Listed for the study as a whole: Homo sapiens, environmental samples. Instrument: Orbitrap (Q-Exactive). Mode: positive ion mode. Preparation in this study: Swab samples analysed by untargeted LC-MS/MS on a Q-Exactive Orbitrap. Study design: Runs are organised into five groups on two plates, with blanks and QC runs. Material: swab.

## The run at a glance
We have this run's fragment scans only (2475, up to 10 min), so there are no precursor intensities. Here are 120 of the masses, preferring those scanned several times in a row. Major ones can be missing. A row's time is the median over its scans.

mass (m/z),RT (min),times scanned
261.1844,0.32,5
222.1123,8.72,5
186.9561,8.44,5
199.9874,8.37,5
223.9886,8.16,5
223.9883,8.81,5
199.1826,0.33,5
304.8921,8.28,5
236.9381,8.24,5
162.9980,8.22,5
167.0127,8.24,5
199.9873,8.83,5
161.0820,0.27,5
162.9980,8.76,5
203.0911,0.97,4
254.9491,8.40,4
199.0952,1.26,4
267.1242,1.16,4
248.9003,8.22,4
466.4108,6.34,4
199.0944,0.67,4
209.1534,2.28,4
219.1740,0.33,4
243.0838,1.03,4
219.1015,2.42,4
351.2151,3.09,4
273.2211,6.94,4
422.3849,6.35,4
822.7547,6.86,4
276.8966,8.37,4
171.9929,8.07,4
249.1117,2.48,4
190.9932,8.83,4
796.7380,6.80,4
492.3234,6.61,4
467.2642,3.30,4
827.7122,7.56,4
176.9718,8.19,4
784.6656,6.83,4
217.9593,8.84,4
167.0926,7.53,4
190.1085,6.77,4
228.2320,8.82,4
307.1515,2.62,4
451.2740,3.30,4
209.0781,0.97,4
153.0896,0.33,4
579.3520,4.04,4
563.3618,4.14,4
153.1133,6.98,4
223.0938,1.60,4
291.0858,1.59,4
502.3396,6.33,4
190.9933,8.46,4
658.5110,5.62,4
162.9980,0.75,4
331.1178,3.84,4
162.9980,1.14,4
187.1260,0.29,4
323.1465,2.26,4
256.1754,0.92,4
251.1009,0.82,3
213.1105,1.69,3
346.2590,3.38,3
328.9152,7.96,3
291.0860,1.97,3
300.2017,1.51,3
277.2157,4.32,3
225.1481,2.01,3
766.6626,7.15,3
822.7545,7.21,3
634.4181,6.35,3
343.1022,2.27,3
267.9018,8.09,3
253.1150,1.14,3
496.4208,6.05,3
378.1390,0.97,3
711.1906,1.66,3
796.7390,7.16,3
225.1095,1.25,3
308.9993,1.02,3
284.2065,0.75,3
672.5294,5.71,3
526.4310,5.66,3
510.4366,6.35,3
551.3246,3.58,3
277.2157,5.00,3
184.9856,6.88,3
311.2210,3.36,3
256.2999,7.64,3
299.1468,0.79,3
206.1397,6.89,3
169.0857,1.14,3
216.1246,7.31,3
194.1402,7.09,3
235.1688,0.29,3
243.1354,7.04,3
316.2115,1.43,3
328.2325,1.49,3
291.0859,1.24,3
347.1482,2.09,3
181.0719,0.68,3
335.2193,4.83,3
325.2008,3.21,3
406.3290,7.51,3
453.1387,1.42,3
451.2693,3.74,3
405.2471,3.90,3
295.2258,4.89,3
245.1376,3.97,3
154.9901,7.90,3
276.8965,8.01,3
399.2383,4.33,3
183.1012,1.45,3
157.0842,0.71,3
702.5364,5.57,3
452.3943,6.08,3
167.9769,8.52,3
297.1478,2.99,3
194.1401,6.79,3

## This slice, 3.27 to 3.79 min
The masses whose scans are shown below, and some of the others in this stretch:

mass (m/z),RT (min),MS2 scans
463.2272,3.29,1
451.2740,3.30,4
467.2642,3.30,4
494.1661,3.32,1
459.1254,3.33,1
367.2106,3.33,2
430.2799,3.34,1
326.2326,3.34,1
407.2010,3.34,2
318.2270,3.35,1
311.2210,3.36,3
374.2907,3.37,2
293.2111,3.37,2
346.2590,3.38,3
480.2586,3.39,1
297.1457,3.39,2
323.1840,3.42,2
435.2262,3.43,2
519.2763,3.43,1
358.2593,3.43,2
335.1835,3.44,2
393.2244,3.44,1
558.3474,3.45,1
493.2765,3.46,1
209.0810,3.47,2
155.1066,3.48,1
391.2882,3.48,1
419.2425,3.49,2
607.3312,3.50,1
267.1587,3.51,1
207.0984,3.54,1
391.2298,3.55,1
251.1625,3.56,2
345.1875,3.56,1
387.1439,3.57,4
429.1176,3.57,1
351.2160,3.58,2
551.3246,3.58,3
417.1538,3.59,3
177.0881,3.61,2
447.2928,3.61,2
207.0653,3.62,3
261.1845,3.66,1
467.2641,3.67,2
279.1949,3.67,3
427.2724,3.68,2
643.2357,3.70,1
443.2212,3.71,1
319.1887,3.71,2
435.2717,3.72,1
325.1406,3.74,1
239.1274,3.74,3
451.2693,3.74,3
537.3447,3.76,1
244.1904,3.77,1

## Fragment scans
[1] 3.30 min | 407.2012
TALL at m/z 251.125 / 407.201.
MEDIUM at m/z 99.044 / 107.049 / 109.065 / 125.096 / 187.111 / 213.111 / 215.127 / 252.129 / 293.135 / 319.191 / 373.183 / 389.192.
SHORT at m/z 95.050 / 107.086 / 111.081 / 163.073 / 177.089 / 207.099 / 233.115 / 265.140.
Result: Losses from the precursor: H2O to 389.192. By mass alone: 109.065 C7H9O+, 107.086 C8H11+, 107.049 C7H7O+, 99.044 C5H7O2+, 95.050 C6H7O+.

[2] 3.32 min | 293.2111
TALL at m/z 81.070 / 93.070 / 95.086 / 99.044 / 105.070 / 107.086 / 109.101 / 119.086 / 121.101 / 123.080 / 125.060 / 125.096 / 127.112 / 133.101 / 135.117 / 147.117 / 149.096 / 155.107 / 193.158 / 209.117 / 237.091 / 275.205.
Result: Composition C18H29O3+; not identified further.

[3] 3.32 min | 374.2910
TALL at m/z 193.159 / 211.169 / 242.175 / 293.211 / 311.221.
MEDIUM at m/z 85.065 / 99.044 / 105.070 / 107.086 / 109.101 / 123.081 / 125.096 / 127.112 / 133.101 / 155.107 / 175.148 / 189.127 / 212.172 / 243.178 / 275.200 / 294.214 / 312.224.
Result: Tentative composition C20H40NO5+.

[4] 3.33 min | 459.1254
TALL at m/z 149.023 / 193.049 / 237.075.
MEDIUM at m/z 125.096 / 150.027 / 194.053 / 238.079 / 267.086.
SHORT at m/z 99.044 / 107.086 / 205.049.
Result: Likely formula C21H24O10 ([M+Na]+, ion C21H24NaO10+). This ion alone may not settle the call.

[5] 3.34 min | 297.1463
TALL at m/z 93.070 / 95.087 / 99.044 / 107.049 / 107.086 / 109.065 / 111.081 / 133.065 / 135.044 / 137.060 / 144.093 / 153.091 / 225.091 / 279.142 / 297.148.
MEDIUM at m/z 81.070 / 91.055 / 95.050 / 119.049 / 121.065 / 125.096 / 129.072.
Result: By mass alone: 111.081 C7H11O+, 109.065 C7H9O+, 107.086 C8H11+, 107.049 C7H7O+, 99.044 C5H7O2+.

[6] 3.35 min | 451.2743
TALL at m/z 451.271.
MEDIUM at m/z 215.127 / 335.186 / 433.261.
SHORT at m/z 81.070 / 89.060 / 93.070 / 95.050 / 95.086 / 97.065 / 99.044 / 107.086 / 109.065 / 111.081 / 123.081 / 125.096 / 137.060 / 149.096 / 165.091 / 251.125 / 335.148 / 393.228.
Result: By mass alone: 111.081 C7H11O+, 107.086 C8H11+, 99.044 C5H7O2+, 95.086 C7H11+, 95.050 C6H7O+.

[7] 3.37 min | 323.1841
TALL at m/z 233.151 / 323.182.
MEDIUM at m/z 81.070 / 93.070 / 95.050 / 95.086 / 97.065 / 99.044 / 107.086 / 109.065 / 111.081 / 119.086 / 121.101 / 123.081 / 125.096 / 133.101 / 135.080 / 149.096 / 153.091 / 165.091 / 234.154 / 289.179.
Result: By mass alone: 109.065 C7H9O+, 107.086 C8H11+, 99.044 C5H7O2+, 95.050 C6H7O+, 93.070 C7H9+.

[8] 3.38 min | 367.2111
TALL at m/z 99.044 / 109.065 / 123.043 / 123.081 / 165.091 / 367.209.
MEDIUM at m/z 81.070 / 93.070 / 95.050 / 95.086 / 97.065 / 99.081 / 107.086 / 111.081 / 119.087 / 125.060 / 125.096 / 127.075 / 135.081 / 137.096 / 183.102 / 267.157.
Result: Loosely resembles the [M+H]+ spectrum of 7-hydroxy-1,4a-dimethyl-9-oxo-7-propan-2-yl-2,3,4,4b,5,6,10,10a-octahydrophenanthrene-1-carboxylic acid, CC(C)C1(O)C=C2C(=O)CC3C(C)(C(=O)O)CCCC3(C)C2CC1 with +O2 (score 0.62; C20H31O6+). Tentative formulas, best first: C20H31O6+ 0.82. By mass alone: 109.065 C7H9O+, 107.086 C8H11+, 99.081 C6H11O+, 99.044 C5H7O2+, 93.070 C7H9+.

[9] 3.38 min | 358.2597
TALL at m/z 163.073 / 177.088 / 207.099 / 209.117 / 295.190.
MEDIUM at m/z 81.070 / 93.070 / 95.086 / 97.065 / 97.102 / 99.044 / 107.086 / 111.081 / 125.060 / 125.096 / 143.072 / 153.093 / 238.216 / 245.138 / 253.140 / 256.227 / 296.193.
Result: Tentative composition C19H36NO5+. This scan alone may not settle the call. Some main peaks are unassigned, so the spectrum may be mixed.

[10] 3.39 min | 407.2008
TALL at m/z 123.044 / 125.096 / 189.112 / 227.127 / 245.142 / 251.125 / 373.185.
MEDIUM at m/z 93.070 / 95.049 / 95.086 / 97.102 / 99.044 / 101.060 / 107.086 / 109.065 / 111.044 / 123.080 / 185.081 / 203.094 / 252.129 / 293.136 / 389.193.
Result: By mass alone: 123.044 C7H7O2+, 111.044 C6H7O2+, 109.065 C7H9O+, 107.086 C8H11+, 99.044 C5H7O2+.

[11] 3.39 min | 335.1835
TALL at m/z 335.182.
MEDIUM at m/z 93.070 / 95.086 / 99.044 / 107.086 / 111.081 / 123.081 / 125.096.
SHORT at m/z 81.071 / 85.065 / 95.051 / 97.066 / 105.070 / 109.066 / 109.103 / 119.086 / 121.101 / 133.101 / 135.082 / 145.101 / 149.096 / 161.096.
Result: Likely formula C17H28O5 ([M+Na]+, ion C17H28NaO5+). This scan alone may not settle the call.

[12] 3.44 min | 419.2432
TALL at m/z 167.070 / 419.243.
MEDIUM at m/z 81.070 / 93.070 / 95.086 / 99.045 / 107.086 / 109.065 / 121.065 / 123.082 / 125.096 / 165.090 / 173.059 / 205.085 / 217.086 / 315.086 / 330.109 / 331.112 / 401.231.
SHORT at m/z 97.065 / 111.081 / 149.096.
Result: Tentative composition C24H35O6+. This scan alone may not settle the call.

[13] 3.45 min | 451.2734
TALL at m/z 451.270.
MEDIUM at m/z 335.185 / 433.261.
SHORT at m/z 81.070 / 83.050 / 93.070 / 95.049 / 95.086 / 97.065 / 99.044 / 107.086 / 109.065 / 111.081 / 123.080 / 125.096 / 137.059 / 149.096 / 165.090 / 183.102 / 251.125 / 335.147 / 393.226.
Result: By mass alone: 109.065 C7H9O+, 107.086 C8H11+, 99.044 C5H7O2+, 95.049 C6H7O+, 81.070 C6H9+.

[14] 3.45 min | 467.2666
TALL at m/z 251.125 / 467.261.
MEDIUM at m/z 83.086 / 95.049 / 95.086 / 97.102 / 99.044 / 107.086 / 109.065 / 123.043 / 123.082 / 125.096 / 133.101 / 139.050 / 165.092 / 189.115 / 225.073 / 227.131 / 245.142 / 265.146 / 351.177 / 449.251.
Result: By mass alone: 139.050 C6H7N2O2+, 109.065 C7H9O+, 107.086 C8H11+, 99.044 C5H7O2+, 95.086 C7H11+.

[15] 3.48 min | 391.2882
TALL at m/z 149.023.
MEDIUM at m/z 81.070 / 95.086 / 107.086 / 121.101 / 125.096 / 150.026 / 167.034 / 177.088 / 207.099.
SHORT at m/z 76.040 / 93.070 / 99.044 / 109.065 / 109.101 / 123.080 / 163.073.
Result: By mass alone: 121.101 C9H13+, 107.086 C8H11+, 95.086 C7H11+, 81.070 C6H9+.

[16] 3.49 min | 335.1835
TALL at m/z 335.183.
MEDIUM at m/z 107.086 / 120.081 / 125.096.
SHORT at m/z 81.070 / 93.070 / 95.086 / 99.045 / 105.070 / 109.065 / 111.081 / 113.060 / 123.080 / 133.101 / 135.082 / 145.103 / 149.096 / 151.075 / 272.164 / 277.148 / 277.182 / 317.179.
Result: By mass alone: 133.101 C10H13+, 120.081 C8H10N+, 109.065 C7H9O+, 107.086 C8H11+, 95.086 C7H11+. Often a marker: 120.081 (phenylalanine immonium); isomers are possible.

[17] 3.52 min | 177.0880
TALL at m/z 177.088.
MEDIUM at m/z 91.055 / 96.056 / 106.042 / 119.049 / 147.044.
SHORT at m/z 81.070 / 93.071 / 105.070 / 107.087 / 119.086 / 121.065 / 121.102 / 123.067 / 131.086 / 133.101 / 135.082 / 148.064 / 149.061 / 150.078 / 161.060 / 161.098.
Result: Losses from the precursor: HCN to 150.078. By mass alone: 150.078 C6H8N5+, 121.102 C9H13+, 121.065 C8H9O+, 105.070 C8H9+, 81.070 C6H9+.

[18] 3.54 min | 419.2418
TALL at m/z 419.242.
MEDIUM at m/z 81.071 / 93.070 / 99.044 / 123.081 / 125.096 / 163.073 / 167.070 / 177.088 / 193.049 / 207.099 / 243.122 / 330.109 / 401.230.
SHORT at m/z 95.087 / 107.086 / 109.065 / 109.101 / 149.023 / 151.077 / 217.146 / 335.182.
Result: Tentative composition C24H35O6+.

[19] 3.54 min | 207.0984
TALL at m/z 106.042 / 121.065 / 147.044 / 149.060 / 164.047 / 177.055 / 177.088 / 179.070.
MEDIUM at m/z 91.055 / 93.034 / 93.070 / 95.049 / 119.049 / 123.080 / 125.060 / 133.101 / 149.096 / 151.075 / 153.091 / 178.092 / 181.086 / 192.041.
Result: Tentative composition C12H15O3+.

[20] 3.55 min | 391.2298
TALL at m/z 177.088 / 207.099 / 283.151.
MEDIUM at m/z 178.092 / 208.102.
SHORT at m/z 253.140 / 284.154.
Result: Neutral formula C15H30N6O6 ([M+H]+); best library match Hexa(methoxymethyl)melamine, SMILES COCN(COC)c1nc(N(COC)COC)nc(N(COC)COC)n1.

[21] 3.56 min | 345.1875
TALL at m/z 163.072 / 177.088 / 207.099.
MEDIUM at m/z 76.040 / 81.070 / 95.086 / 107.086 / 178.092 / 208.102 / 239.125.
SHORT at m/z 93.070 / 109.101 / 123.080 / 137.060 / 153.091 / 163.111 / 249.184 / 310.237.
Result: By mass alone: 107.086 C8H11+, 95.086 C7H11+, 81.070 C6H9+, 76.040 C2H6NO2+.

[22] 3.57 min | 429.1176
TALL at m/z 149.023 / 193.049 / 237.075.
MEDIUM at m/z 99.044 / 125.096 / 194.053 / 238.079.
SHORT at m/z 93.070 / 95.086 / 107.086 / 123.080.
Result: Tentative composition C22H21O9+. Class: Carboxylic acids and derivatives.

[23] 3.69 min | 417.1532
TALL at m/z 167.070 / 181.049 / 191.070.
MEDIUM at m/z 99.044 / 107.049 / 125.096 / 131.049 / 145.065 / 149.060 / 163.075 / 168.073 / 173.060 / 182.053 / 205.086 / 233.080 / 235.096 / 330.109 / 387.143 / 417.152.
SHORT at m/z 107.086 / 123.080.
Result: Likely formula C22H24O8 ([M+H]+, ion C22H25O8+).
Candidates, with the chance of each:
- COc1cc(C2OCC3C(c4cc(OC)c5c(c4)OCO5)OCC23)cc(OC)c1O as [M+H]+, p=7%
- COc1cc(C2OCC3C(c4cc(OC)c(O)c(OC)c4)OCC23)cc(C=O)c1O as [M+H]+, p=4%
- Ciwujiatone, COc1cc(C(=O)C2COC(c3cc(OC)c(O)c(OC)c3)C2CO)cc(OC)c1O as [M+H-H2O]+, p=4%
- 1-Acetoxypinoresinol, COc1cc(C2OCC3(OC(C)=O)C(c4ccc(O)c(OC)c4)OCC23)ccc1O as [M+H]+, p=4%
- something else, p=81%

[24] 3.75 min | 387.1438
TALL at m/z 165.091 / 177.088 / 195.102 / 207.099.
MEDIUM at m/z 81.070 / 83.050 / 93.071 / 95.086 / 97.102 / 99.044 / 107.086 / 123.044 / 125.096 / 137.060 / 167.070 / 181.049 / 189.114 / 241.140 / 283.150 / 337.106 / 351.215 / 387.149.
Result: Tentative composition C21H23O7+. This scan alone may not settle the call. Some main peaks are unassigned, so the spectrum may be mixed.

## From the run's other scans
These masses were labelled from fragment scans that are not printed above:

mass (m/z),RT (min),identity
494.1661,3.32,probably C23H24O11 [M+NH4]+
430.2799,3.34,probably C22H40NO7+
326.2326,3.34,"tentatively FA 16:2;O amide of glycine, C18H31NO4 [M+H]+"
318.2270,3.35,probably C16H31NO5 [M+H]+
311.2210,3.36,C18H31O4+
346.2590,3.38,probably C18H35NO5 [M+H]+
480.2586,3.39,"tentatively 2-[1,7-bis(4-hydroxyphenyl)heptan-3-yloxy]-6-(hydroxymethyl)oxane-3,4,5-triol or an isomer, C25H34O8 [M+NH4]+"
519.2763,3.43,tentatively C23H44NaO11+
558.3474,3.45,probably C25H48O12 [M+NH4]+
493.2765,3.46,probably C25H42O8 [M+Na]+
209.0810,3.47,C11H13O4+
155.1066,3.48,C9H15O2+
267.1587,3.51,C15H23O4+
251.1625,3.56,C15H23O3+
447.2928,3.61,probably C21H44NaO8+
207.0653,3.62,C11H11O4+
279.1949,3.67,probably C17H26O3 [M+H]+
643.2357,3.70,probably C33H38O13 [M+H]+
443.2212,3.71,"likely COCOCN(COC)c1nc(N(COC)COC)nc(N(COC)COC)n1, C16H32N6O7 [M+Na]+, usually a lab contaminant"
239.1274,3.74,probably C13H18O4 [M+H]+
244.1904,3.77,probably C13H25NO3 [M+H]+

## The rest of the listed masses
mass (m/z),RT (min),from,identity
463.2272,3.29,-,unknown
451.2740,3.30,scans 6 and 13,unknown
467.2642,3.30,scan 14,unknown
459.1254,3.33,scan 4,probably C21H24O10 [M+Na]+
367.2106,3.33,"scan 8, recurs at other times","unknown (perhaps background, or a peak's tail)"
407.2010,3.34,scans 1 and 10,unknown
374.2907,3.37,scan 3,tentatively C20H40NO5+
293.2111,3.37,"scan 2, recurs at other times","C18H29O3+ (perhaps background, or a peak's tail)"
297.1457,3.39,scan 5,unknown
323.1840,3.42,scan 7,unknown
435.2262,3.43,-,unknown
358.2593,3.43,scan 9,tentatively C19H36NO5+ (the spectrum may be mixed)
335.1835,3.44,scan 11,probably C17H28O5 [M+Na]+
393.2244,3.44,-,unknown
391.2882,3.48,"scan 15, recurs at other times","unknown (perhaps background, or a peak's tail)"
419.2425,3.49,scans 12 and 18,tentatively C24H35O6+
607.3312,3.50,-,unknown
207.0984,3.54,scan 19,tentatively C12H15O3+
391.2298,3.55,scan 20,"putatively Hexa(methoxymethyl)melamine, C15H30N6O6 [M+H]+, usually a lab contaminant"
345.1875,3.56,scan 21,unknown
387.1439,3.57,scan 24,tentatively C21H23O7+ (the spectrum may be mixed)
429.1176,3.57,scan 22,tentatively C22H21O9+
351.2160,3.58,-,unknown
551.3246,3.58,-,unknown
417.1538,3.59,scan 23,probably C22H24O8 [M+H]+
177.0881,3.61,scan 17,unknown
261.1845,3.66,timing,probably [M+H-H2O]+ of the molecule that gives 279.1949 (C17H26O3)
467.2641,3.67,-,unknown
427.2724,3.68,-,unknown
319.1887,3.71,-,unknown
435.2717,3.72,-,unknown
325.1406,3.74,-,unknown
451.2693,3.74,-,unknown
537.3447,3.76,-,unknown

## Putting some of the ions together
- At 3.67 min, 2 masses probably come from one molecule, C17H26O3: 279.1949 [M+H]+ and 261.1845 [M+H-H2O]+.